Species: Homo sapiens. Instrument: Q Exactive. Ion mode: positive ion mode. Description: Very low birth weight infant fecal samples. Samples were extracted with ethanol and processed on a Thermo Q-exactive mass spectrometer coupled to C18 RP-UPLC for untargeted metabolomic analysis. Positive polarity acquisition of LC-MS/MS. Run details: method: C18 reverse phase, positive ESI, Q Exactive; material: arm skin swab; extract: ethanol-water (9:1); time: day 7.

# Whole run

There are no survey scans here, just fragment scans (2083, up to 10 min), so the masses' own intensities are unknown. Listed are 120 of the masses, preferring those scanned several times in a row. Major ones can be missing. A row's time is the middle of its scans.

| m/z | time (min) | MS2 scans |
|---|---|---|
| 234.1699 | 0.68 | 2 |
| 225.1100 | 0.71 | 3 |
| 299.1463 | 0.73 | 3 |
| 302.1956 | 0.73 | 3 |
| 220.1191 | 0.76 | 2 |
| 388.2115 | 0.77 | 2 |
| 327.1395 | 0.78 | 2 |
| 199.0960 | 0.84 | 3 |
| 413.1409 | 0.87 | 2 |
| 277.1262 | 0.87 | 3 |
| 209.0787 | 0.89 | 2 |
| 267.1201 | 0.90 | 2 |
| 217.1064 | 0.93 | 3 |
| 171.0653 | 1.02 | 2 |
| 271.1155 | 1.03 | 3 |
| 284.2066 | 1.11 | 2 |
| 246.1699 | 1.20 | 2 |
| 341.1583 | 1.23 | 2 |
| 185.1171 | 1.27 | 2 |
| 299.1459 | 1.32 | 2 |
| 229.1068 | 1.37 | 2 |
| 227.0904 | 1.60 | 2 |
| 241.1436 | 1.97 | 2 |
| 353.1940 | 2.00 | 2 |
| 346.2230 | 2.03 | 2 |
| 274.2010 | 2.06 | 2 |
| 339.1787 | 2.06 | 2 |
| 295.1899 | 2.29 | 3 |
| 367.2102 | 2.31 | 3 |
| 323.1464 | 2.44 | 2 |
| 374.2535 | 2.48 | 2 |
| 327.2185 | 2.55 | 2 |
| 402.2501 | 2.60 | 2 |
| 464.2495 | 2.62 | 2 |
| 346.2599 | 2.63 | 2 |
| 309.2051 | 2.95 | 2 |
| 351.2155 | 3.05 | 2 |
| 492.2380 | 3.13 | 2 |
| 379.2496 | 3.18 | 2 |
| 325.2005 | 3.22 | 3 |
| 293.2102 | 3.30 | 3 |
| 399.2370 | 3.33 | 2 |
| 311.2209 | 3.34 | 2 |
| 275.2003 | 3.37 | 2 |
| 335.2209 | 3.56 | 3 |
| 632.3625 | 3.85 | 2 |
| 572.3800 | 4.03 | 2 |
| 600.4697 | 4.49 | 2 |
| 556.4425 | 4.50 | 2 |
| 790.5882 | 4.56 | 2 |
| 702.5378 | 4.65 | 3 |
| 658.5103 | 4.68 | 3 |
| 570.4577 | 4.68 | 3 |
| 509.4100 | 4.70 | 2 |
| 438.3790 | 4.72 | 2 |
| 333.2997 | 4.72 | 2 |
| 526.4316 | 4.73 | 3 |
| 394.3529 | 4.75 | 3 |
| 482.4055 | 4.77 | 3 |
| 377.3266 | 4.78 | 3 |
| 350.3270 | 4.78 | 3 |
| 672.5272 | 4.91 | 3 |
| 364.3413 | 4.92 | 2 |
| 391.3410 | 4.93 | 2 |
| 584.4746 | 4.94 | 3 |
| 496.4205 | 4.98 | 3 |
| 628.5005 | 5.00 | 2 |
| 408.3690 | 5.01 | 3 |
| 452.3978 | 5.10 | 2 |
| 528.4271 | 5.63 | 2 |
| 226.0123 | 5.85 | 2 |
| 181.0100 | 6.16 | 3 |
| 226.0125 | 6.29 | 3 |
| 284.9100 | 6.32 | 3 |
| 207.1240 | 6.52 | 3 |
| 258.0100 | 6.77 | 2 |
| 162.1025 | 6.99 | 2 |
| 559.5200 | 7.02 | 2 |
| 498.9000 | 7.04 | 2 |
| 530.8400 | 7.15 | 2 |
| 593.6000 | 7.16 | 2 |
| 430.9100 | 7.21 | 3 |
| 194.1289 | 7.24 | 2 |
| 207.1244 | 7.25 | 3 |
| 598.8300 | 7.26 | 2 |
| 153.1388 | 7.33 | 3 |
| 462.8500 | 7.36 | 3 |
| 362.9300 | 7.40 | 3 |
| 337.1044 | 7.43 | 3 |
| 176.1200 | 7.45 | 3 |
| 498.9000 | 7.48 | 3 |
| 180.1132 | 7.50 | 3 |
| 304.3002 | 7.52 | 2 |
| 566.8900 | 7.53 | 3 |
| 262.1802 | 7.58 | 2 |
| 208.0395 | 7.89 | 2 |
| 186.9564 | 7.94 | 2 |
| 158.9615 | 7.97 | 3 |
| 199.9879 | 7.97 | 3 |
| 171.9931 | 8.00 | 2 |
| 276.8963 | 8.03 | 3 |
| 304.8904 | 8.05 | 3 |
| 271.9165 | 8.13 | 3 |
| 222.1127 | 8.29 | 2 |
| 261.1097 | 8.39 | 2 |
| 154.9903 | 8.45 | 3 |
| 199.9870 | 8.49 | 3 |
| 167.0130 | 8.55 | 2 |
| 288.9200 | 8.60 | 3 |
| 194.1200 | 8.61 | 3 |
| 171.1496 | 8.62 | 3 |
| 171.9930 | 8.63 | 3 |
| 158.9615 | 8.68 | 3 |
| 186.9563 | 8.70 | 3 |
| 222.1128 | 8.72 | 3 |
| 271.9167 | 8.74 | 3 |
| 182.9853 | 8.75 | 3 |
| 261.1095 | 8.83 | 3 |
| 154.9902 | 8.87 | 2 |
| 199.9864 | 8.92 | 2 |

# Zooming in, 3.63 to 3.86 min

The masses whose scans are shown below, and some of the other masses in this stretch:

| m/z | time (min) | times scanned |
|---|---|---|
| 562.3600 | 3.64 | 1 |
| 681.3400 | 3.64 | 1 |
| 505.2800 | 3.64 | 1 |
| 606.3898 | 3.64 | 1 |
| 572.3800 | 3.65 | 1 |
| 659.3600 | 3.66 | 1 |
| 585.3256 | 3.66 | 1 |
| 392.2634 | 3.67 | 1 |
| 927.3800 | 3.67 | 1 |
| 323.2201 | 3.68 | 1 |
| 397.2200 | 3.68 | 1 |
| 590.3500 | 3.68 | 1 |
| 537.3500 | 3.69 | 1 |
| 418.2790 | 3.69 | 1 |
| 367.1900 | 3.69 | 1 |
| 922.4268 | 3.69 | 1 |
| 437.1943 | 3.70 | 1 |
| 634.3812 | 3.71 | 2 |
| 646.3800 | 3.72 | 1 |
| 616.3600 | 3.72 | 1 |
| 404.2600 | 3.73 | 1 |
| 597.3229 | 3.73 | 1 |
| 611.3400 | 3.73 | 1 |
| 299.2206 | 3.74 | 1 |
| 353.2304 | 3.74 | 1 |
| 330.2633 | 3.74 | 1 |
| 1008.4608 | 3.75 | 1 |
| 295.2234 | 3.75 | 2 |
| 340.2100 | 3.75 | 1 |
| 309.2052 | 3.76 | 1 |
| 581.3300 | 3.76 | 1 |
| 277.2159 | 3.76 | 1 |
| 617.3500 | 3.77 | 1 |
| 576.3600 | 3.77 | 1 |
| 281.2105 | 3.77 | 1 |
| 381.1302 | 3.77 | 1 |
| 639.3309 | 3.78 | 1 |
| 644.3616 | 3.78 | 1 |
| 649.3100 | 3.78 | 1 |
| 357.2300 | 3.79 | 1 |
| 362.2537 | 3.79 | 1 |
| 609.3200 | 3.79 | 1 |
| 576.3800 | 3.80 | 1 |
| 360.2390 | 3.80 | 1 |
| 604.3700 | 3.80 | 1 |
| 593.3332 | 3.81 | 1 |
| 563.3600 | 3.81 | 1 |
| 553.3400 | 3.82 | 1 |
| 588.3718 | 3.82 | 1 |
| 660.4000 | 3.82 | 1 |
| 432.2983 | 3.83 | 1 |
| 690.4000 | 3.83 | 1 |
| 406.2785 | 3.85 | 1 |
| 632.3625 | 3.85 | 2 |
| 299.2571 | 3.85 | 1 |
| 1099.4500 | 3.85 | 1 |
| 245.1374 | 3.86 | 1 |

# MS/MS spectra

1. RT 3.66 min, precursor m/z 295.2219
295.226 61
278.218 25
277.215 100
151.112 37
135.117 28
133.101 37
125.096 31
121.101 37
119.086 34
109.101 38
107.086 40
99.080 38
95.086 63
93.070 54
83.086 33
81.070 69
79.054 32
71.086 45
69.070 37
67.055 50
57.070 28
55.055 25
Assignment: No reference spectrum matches. Formula: undetermined. Small ions: 135.117 C10H15+, 133.101 C10H13+, 119.086 C9H11+, 109.101 C8H13+, 107.086 C8H11+, 95.086 C7H11+, 93.070 C7H9+, 83.086 C6H11+, 81.070 C6H9+, 79.054 C6H7+, 71.086 C5H11+, 69.070 C5H9+, 67.055 C5H7+, 57.070 C4H9+, 55.055 C4H7+.

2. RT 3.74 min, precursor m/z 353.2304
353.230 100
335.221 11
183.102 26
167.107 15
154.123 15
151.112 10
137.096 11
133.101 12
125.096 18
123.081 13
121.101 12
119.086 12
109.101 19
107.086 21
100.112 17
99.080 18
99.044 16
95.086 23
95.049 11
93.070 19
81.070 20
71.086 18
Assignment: Likely formula C20H32O5 ([M+H]+, ion C20H33O5+). This scan alone may not settle the call. Confidence 0.75.
Peak assignments: 71.086: C5H11+; 81.070: C6H9+; 93.070: C7H9+; 95.049: C6H7O+; 95.086: C7H11+; 99.044: C5H7O2+; 99.080: C6H11O+; 107.086: C8H11+; 109.101: C8H13+; 119.086: C9H11+; 133.101: C10H13+; 137.096: C9H13O+; 151.112: C10H15O+; 167.107: C10H15O2+; 183.102: C10H15O3+; 335.221: C20H31O4+ (loss of H2O); 353.230: precursor

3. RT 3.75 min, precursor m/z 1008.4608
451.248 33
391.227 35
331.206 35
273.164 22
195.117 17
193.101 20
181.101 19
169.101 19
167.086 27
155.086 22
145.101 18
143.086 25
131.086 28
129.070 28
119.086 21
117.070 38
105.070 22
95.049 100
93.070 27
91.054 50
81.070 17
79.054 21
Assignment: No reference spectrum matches. Formula: undetermined. Small ions: 169.101 C13H13+, 155.086 C12H11+, 145.101 C11H13+, 143.086 C11H11+, 131.086 C10H11+, 129.070 C10H9+, 119.086 C9H11+, 117.070 C9H9+, 105.070 C8H9+, 93.070 C7H9+, 91.054 C7H7+, 81.070 C6H9+, 79.054 C6H7+.

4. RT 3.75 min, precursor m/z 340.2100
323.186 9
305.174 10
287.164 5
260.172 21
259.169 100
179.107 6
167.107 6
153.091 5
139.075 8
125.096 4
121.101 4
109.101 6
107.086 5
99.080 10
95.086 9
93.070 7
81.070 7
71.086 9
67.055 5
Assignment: Likely formula C18H26O5 ([M+NH4]+, ion C18H30NO5+). Confidence 0.96.
Peak assignments: 67.055: C5H7+; 71.086: C5H11+; 81.070: C6H9+; 93.070: C7H9+; 95.086: C7H11+; 99.080: C6H11O+; 107.086: C8H11+; 109.101: C8H13+; 139.075: C8H11O2+; 153.091: C9H13O2+; 167.107: C10H15O2+; 179.107: C11H15O2+; 259.169: C17H23O2+; 287.164: C18H23O3+ (loss of 2 H2O + NH3); 305.174: C18H25O4+ (loss of H2O + NH3); 323.186: C18H27O5+ (loss of NH3)

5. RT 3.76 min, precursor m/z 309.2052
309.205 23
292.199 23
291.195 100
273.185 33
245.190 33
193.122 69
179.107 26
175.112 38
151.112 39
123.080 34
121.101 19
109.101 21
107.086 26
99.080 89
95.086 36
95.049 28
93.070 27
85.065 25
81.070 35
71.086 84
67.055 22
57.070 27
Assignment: Tentatively the lipid FA 18:4;O2 (C18H28O4, [M+H]+). Confidence 0.68.
Peak assignments: 57.070: C4H9+; 67.055: C5H7+; 71.086: C5H11+; 81.070: C6H9+; 85.065: C5H9O+; 93.070: C7H9+; 95.049: C6H7O+; 95.086: C7H11+; 99.080: C6H11O+; 107.086: C8H11+; 109.101: C8H13+; 151.112: C10H15O+; 175.112: C12H15O+; 179.107: C11H15O2+; 193.122: C12H17O2+; 245.190: C17H25O+ (loss of CH2O2 + H2O); 273.185: C18H25O2+ (loss of 2 H2O); 291.195: C18H27O3+ (loss of H2O); 309.205: precursor

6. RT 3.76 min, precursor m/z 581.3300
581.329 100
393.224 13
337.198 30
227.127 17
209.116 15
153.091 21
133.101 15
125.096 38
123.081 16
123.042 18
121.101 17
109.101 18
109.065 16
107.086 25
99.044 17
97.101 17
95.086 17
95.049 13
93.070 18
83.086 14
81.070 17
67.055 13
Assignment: Ion formula probably C29H50NaO10+. Another ion of the same compound would help confirm this. Confidence 0.64.
Peak assignments: 67.055: C5H7+; 81.070: C6H9+; 83.086: C6H11+; 93.070: C7H9+; 95.049: C6H7O+; 95.086: C7H11+; 97.101: C7H13+; 99.044: C5H7O2+; 107.086: C8H11+; 109.065: C7H9O+; 109.101: C8H13+; 123.042: C5H8NaO2+; 133.101: C10H13+; 153.091: C9H13O2+; 209.116: C10H18NaO3+; 227.127: C12H19O4+; 337.198: C17H30NaO5+; 581.329: precursor

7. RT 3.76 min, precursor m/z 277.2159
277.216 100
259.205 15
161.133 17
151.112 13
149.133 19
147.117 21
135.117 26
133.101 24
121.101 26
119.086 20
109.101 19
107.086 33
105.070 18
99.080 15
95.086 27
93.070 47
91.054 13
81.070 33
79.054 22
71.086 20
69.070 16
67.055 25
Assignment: The ion is C18H29O2+. Confidence 1.00.
Peak assignments: 67.055: C5H7+; 69.070: C5H9+; 71.086: C5H11+; 79.054: C6H7+; 81.070: C6H9+; 91.054: C7H7+; 93.070: C7H9+; 95.086: C7H11+; 99.080: C6H11O+; 105.070: C8H9+; 107.086: C8H11+; 109.101: C8H13+; 119.086: C9H11+; 133.101: C10H13+; 135.117: C10H15+; 147.117: C11H15+; 149.133: C11H17+; 151.112: C10H15O+; 161.133: C12H17+; 259.205: C18H27O+ (loss of H2O); 277.216: precursor

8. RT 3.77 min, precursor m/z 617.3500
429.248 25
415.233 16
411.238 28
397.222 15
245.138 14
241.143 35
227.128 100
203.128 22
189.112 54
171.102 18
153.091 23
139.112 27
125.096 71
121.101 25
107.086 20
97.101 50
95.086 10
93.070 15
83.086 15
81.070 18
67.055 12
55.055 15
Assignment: Ion formula probably C31H53O12+.
Peak assignments: 55.055: C4H7+; 67.055: C5H7+; 81.070: C6H9+; 83.086: C6H11+; 93.070: C7H9+; 95.086: C7H11+; 97.101: C7H13+; 107.086: C8H11+; 139.112: C9H15O+; 153.091: C9H13O2+; 171.102: C9H15O3+; 189.112: C9H17O4+; 203.128: C10H19O4+; 227.128: C12H19O4+; 241.143: C13H21O4+; 245.138: C12H21O5+; 397.222: C21H33O7+; 411.238: C22H35O7+; 415.233: C21H35O8+; 429.248: C22H37O8+

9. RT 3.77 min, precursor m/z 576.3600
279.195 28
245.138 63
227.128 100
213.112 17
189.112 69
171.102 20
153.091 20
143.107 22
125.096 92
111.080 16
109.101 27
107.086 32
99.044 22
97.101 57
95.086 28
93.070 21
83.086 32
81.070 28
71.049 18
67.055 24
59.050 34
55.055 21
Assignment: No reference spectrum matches. Formula: undetermined. Small ions: 109.101 C8H13+, 107.086 C8H11+, 97.101 C7H13+, 95.086 C7H11+, 93.070 C7H9+, 83.086 C6H11+, 81.070 C6H9+, 67.055 C5H7+, 59.050 C3H7O+, 55.055 C4H7+.

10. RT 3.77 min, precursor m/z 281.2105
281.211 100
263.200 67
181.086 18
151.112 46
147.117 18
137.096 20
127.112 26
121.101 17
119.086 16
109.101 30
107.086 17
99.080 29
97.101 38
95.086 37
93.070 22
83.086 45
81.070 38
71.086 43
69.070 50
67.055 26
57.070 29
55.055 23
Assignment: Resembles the [M+H-H2O]+ spectrum of FA 18:2;O (m/z 279.2319); the precursor differs by +O -CH2. That gives C17H29O3+. The formula is firmer than the structure.
Peak assignments: 55.055: C4H7+; 57.070: C4H9+; 67.055: C5H7+; 69.070: C5H9+; 71.086: C5H11+; 81.070: C6H9+; 83.086: C6H11+; 93.070: C7H9+; 95.086: C7H11+; 97.101: C7H13+; 99.080: C6H11O+; 107.086: C8H11+; 109.101: C8H13+; 119.086: C9H11+; 137.096: C9H13O+; 147.117: C11H15+; 151.112: C10H15O+; 263.200: C17H27O2+ (loss of H2O); 281.211: precursor

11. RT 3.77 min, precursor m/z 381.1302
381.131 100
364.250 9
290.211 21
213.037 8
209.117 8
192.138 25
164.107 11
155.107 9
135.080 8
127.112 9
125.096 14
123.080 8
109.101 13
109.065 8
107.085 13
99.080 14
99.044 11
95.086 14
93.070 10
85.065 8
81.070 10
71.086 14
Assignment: Ion formula probably C20H22NaO6+. This scan alone may not settle the call. Confidence 0.84.
Peak assignments: 71.086: C5H11+; 81.070: C6H9+; 85.065: C5H9O+; 93.070: C7H9+; 95.086: C7H11+; 99.044: C5H7O2+; 99.080: C6H11O+; 107.085: C8H11+; 109.065: C7H9O+; 109.101: C8H13+; 127.112: C8H15O+; 135.080: C9H11O+; 155.107: C9H15O2+; 209.117: C12H17O3+; 213.037: C7H10NaO6+; 381.131: precursor

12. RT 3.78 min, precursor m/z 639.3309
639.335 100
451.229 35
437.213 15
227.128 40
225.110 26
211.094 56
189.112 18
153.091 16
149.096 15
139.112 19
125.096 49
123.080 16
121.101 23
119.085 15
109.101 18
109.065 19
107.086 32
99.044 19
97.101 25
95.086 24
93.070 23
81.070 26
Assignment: Ion formula probably C31H52NaO12+.
Peak assignments: 81.070: C6H9+; 93.070: C7H9+; 95.086: C7H11+; 97.101: C7H13+; 99.044: C5H7O2+; 107.086: C8H11+; 109.065: C7H9O+; 109.101: C8H13+; 119.085: C9H11+; 139.112: C9H15O+; 149.096: C10H13O+; 153.091: C9H13O2+; 189.112: C9H17O4+; 211.094: C9H16NaO4+; 225.110: C10H18NaO4+; 227.128: C12H19O4+; 437.213: C21H34NaO8+; 451.229: C22H36NaO8+; 639.335: precursor

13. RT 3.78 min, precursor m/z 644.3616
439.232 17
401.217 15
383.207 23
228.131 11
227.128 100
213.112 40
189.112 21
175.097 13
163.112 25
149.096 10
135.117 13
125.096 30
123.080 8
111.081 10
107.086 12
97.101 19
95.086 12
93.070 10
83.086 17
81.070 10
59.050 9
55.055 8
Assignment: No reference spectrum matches. Tentative formulas, best first: C32H54NO12+, score 0.09. Small ions: 135.117 C10H15+, 107.086 C8H11+, 97.101 C7H13+, 95.086 C7H11+, 93.070 C7H9+, 83.086 C6H11+, 81.070 C6H9+, 59.050 C3H7O+, 55.055 C4H7+.

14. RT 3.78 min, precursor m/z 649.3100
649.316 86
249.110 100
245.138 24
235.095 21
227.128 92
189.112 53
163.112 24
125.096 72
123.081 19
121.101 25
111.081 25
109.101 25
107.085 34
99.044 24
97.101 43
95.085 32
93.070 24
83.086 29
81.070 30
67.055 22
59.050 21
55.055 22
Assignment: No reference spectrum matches. Formula: undetermined. Small ions: 109.101 C8H13+, 107.085 C8H11+, 97.101 C7H13+, 95.085 C7H11+, 93.070 C7H9+, 83.086 C6H11+, 81.070 C6H9+, 67.055 C5H7+, 59.050 C3H7O+, 55.055 C4H7+.

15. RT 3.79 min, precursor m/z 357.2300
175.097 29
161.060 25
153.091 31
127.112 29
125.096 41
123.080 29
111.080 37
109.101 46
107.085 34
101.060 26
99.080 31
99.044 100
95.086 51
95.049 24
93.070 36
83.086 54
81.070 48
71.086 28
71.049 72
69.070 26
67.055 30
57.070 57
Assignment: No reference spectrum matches. Formula: undetermined. Small ions: 109.101 C8H13+, 107.085 C8H11+, 95.086 C7H11+, 93.070 C7H9+, 83.086 C6H11+, 81.070 C6H9+, 71.086 C5H11+, 69.070 C5H9+, 67.055 C5H7+, 57.070 C4H9+.

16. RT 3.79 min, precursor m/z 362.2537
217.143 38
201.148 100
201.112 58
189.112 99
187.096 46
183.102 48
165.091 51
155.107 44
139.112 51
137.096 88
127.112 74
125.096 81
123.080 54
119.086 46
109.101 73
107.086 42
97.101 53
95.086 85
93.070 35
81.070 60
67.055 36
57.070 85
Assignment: Likely formula C18H32O6 ([M+NH4]+, ion C18H36NO6+). Confidence 0.98.
Peak assignments: 57.070: C4H9+; 67.055: C5H7+; 81.070: C6H9+; 93.070: C7H9+; 95.086: C7H11+; 97.101: C7H13+; 107.086: C8H11+; 109.101: C8H13+; 119.086: C9H11+; 127.112: C8H15O+; 137.096: C9H13O+; 139.112: C9H15O+; 155.107: C9H15O2+; 165.091: C10H13O2+; 183.102: C10H15O3+; 187.096: C9H15O4+; 189.112: C9H17O4+; 201.112: C10H17O4+; 201.148: C11H21O3+; 217.143: C11H21O4+

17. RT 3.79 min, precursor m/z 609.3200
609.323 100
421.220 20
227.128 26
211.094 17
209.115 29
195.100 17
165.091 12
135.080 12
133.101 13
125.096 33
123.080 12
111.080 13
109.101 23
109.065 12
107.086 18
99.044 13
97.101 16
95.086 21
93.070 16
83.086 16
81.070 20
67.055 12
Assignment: Likely formula C30H50O11 ([M+Na]+, ion C30H50NaO11+). Confidence 0.90. Likely class: Glycerolipids. Another ion of the same compound would help confirm this.
Peak assignments: 67.055: C5H7+; 81.070: C6H9+; 83.086: C6H11+; 93.070: C7H9+; 95.086: C7H11+; 97.101: C7H13+; 99.044: C5H7O2+; 107.086: C8H11+; 109.065: C7H9O+; 109.101: C8H13+; 111.080: C7H11O+; 133.101: C10H13+; 135.080: C9H11O+; 165.091: C10H13O2+; 195.100: C9H16NaO3+; 209.115: C10H18NaO3+; 211.094: C9H16NaO4+; 227.128: C12H19O4+; 609.323: precursor

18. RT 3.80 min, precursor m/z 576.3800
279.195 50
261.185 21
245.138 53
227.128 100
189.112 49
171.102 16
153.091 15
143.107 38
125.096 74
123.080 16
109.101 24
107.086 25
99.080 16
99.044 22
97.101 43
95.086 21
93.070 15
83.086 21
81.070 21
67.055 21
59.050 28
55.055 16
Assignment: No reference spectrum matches. Tentative formulas, best first: C33H55NO5P+, score 0.14. Small ions: 109.101 C8H13+, 107.086 C8H11+, 97.101 C7H13+, 95.086 C7H11+, 93.070 C7H9+, 83.086 C6H11+, 81.070 C6H9+, 67.055 C5H7+, 59.050 C3H7O+, 55.055 C4H7+.

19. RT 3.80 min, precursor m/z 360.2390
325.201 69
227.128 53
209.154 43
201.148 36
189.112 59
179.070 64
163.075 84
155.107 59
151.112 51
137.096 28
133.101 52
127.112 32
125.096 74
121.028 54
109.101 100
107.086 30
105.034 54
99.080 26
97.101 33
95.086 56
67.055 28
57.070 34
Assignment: The ion is C18H34NO6+. Confidence 0.95.
Peak assignments: 57.070: C4H9+; 67.055: C5H7+; 95.086: C7H11+; 97.101: C7H13+; 99.080: C6H11O+; 105.034: C7H5O+; 107.086: C8H11+; 109.101: C8H13+; 121.028: C7H5O2+; 127.112: C8H15O+; 133.101: C10H13+; 137.096: C9H13O+; 151.112: C10H15O+; 155.107: C9H15O2+; 163.075: C10H11O2+; 179.070: C10H11O3+; 189.112: C9H17O4+; 201.148: C11H21O3+; 209.154: C13H21O2+; 227.128: C12H19O4+; 325.201: C18H29O5+ (loss of H2O + NH3)

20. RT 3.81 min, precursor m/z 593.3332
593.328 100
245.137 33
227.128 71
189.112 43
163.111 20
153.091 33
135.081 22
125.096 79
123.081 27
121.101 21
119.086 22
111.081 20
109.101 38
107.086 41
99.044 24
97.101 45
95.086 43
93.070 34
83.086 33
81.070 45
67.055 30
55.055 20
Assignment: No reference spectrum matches. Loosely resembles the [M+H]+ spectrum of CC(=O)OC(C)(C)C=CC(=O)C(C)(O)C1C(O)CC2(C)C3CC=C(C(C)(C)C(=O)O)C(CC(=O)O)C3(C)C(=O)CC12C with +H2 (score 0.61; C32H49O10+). Tentative formulas, best first: C32H49O10+, score 0.21. Small ions: 119.086 C9H11+, 109.101 C8H13+, 107.086 C8H11+, 97.101 C7H13+, 95.086 C7H11+, 93.070 C7H9+, 83.086 C6H11+, 81.070 C6H9+, 67.055 C5H7+, 55.055 C4H7+.

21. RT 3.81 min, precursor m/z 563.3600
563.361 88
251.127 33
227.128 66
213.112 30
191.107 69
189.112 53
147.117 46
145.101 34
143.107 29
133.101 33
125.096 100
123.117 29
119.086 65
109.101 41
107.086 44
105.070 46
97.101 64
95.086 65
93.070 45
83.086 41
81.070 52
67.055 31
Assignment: Ion formula probably C32H51O8+. Another ion of the same compound would help confirm this. Confidence 0.61.
Peak assignments: 67.055: C5H7+; 81.070: C6H9+; 83.086: C6H11+; 93.070: C7H9+; 95.086: C7H11+; 97.101: C7H13+; 105.070: C8H9+; 107.086: C8H11+; 109.101: C8H13+; 119.086: C9H11+; 123.117: C9H15+; 133.101: C10H13+; 143.107: C8H15O2+; 145.101: C11H13+; 147.117: C11H15+; 189.112: C9H17O4+; 191.107: C12H15O2+; 213.112: C11H17O4+; 227.128: C12H19O4+; 251.127: C14H19O4+; 563.361: precursor

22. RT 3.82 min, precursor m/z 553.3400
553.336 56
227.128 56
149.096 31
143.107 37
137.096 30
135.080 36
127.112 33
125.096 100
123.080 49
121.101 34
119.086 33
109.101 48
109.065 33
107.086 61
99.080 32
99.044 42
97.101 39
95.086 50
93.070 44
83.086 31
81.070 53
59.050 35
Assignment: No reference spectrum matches. Tentative formulas, best first: C30H49O9+, score 0.14. Small ions: 119.086 C9H11+, 109.101 C8H13+, 107.086 C8H11+, 97.101 C7H13+, 95.086 C7H11+, 93.070 C7H9+, 83.086 C6H11+, 81.070 C6H9+, 59.050 C3H7O+.

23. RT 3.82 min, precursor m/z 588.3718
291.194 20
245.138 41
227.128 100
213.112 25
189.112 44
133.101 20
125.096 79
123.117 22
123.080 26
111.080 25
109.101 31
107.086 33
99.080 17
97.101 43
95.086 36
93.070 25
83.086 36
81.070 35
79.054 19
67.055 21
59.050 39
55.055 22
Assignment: Likely formula C30H50O10 ([M+NH4]+, ion C30H54NO10+). Confidence 0.85.
Peak assignments: 55.055: C4H7+; 59.050: C3H7O+; 67.055: C5H7+; 79.054: C6H7+; 81.070: C6H9+; 83.086: C6H11+; 93.070: C7H9+; 95.086: C7H11+; 97.101: C7H13+; 99.080: C6H11O+; 107.086: C8H11+; 109.101: C8H13+; 111.080: C7H11O+; 123.117: C9H15+; 133.101: C10H13+; 189.112: C9H17O4+; 213.112: C11H17O4+; 227.128: C12H19O4+; 245.138: C12H21O5+; 291.194: C18H27O3+

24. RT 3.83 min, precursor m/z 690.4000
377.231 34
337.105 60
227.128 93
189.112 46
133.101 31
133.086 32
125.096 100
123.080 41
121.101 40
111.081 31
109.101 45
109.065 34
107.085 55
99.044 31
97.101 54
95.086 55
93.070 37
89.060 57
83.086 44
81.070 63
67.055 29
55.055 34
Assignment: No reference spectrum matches. Formula: undetermined. Small ions: 133.101 C10H13+, 109.101 C8H13+, 107.085 C8H11+, 97.101 C7H13+, 95.086 C7H11+, 93.070 C7H9+, 89.060 C4H9O2+, 83.086 C6H11+, 81.070 C6H9+, 67.055 C5H7+, 55.055 C4H7+.

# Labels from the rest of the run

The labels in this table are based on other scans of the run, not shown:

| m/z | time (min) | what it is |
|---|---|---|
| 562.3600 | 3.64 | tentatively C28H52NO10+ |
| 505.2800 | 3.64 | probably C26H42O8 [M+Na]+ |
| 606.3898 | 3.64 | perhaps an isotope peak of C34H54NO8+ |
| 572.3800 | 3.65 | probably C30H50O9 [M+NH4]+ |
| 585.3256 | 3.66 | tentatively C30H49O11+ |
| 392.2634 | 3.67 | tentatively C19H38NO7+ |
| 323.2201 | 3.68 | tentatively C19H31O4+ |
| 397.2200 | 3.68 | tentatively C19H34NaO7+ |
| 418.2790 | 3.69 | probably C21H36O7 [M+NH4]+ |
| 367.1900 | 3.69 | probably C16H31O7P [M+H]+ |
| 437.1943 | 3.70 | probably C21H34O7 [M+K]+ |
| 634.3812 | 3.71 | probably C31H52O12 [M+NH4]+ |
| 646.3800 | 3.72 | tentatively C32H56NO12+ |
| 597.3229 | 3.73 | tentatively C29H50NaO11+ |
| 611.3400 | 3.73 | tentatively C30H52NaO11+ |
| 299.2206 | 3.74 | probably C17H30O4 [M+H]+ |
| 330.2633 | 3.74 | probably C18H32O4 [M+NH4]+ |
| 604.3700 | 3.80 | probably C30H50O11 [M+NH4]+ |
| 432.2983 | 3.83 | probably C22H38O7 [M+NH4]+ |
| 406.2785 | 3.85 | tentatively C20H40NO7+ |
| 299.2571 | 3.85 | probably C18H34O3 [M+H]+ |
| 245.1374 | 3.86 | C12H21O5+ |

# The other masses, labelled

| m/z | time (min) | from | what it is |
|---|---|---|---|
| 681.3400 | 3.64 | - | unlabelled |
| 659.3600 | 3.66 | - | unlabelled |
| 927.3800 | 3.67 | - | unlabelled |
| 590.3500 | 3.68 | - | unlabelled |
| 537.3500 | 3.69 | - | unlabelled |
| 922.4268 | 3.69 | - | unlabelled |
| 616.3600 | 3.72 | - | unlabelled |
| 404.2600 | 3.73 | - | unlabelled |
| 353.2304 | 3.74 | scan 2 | probably C20H32O5 [M+H]+ |
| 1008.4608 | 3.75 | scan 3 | unlabelled |
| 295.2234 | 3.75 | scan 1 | unlabelled |
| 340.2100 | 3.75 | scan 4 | probably C18H26O5 [M+NH4]+ |
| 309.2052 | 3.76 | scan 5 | tentatively FA 18:4;O2, C18H28O4 [M+H]+ |
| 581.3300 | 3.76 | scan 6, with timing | tentatively C29H50NaO10+, though it may just be [M+H-2H2O]+ of the molecule that gives 634.3812 (C31H52O12) |
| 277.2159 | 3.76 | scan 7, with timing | probably [M+H-2H2O]+ of the molecule that gives 330.2633 (C18H32O4) |
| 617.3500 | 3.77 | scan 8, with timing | probably [M+H]+ of the molecule that gives 634.3812 (C31H52O12) |
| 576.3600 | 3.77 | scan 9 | unlabelled |
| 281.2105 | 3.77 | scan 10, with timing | probably [M+H-H2O]+ of the molecule that gives 299.2206 (C17H30O4) |
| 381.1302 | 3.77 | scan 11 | tentatively C20H22NaO6+ |
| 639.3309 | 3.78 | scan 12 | tentatively C31H52NaO12+ |
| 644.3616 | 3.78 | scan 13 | unlabelled |
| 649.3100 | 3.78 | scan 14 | unlabelled |
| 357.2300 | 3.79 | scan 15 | unlabelled |
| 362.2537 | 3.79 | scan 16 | probably C18H32O6 [M+NH4]+ |
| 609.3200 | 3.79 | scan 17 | probably C30H50O11 [M+Na]+ |
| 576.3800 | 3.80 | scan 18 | unlabelled |
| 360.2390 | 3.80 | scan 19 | C18H34NO6+ |
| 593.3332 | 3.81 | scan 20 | unlabelled |
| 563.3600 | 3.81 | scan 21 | tentatively C32H51O8+ |
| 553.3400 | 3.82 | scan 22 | unlabelled |
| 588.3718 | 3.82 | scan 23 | probably C30H50O10 [M+NH4]+ |
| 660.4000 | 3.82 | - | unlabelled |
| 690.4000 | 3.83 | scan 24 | unlabelled |
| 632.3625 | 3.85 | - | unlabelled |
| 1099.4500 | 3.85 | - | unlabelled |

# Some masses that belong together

- At 3.71 min, 2 masses probably come from one molecule, C31H52O12: 634.3812 [M+NH4]+ and 617.3500 [M+H]+.
- At 3.74 min, 2 masses probably come from one molecule, C17H30O4: 299.2206 [M+H]+ and 281.2105 [M+H-H2O]+.
- At 3.74 min, 2 masses probably come from one molecule, C18H32O4: 330.2633 [M+NH4]+ and 277.2159 [M+H-2H2O]+.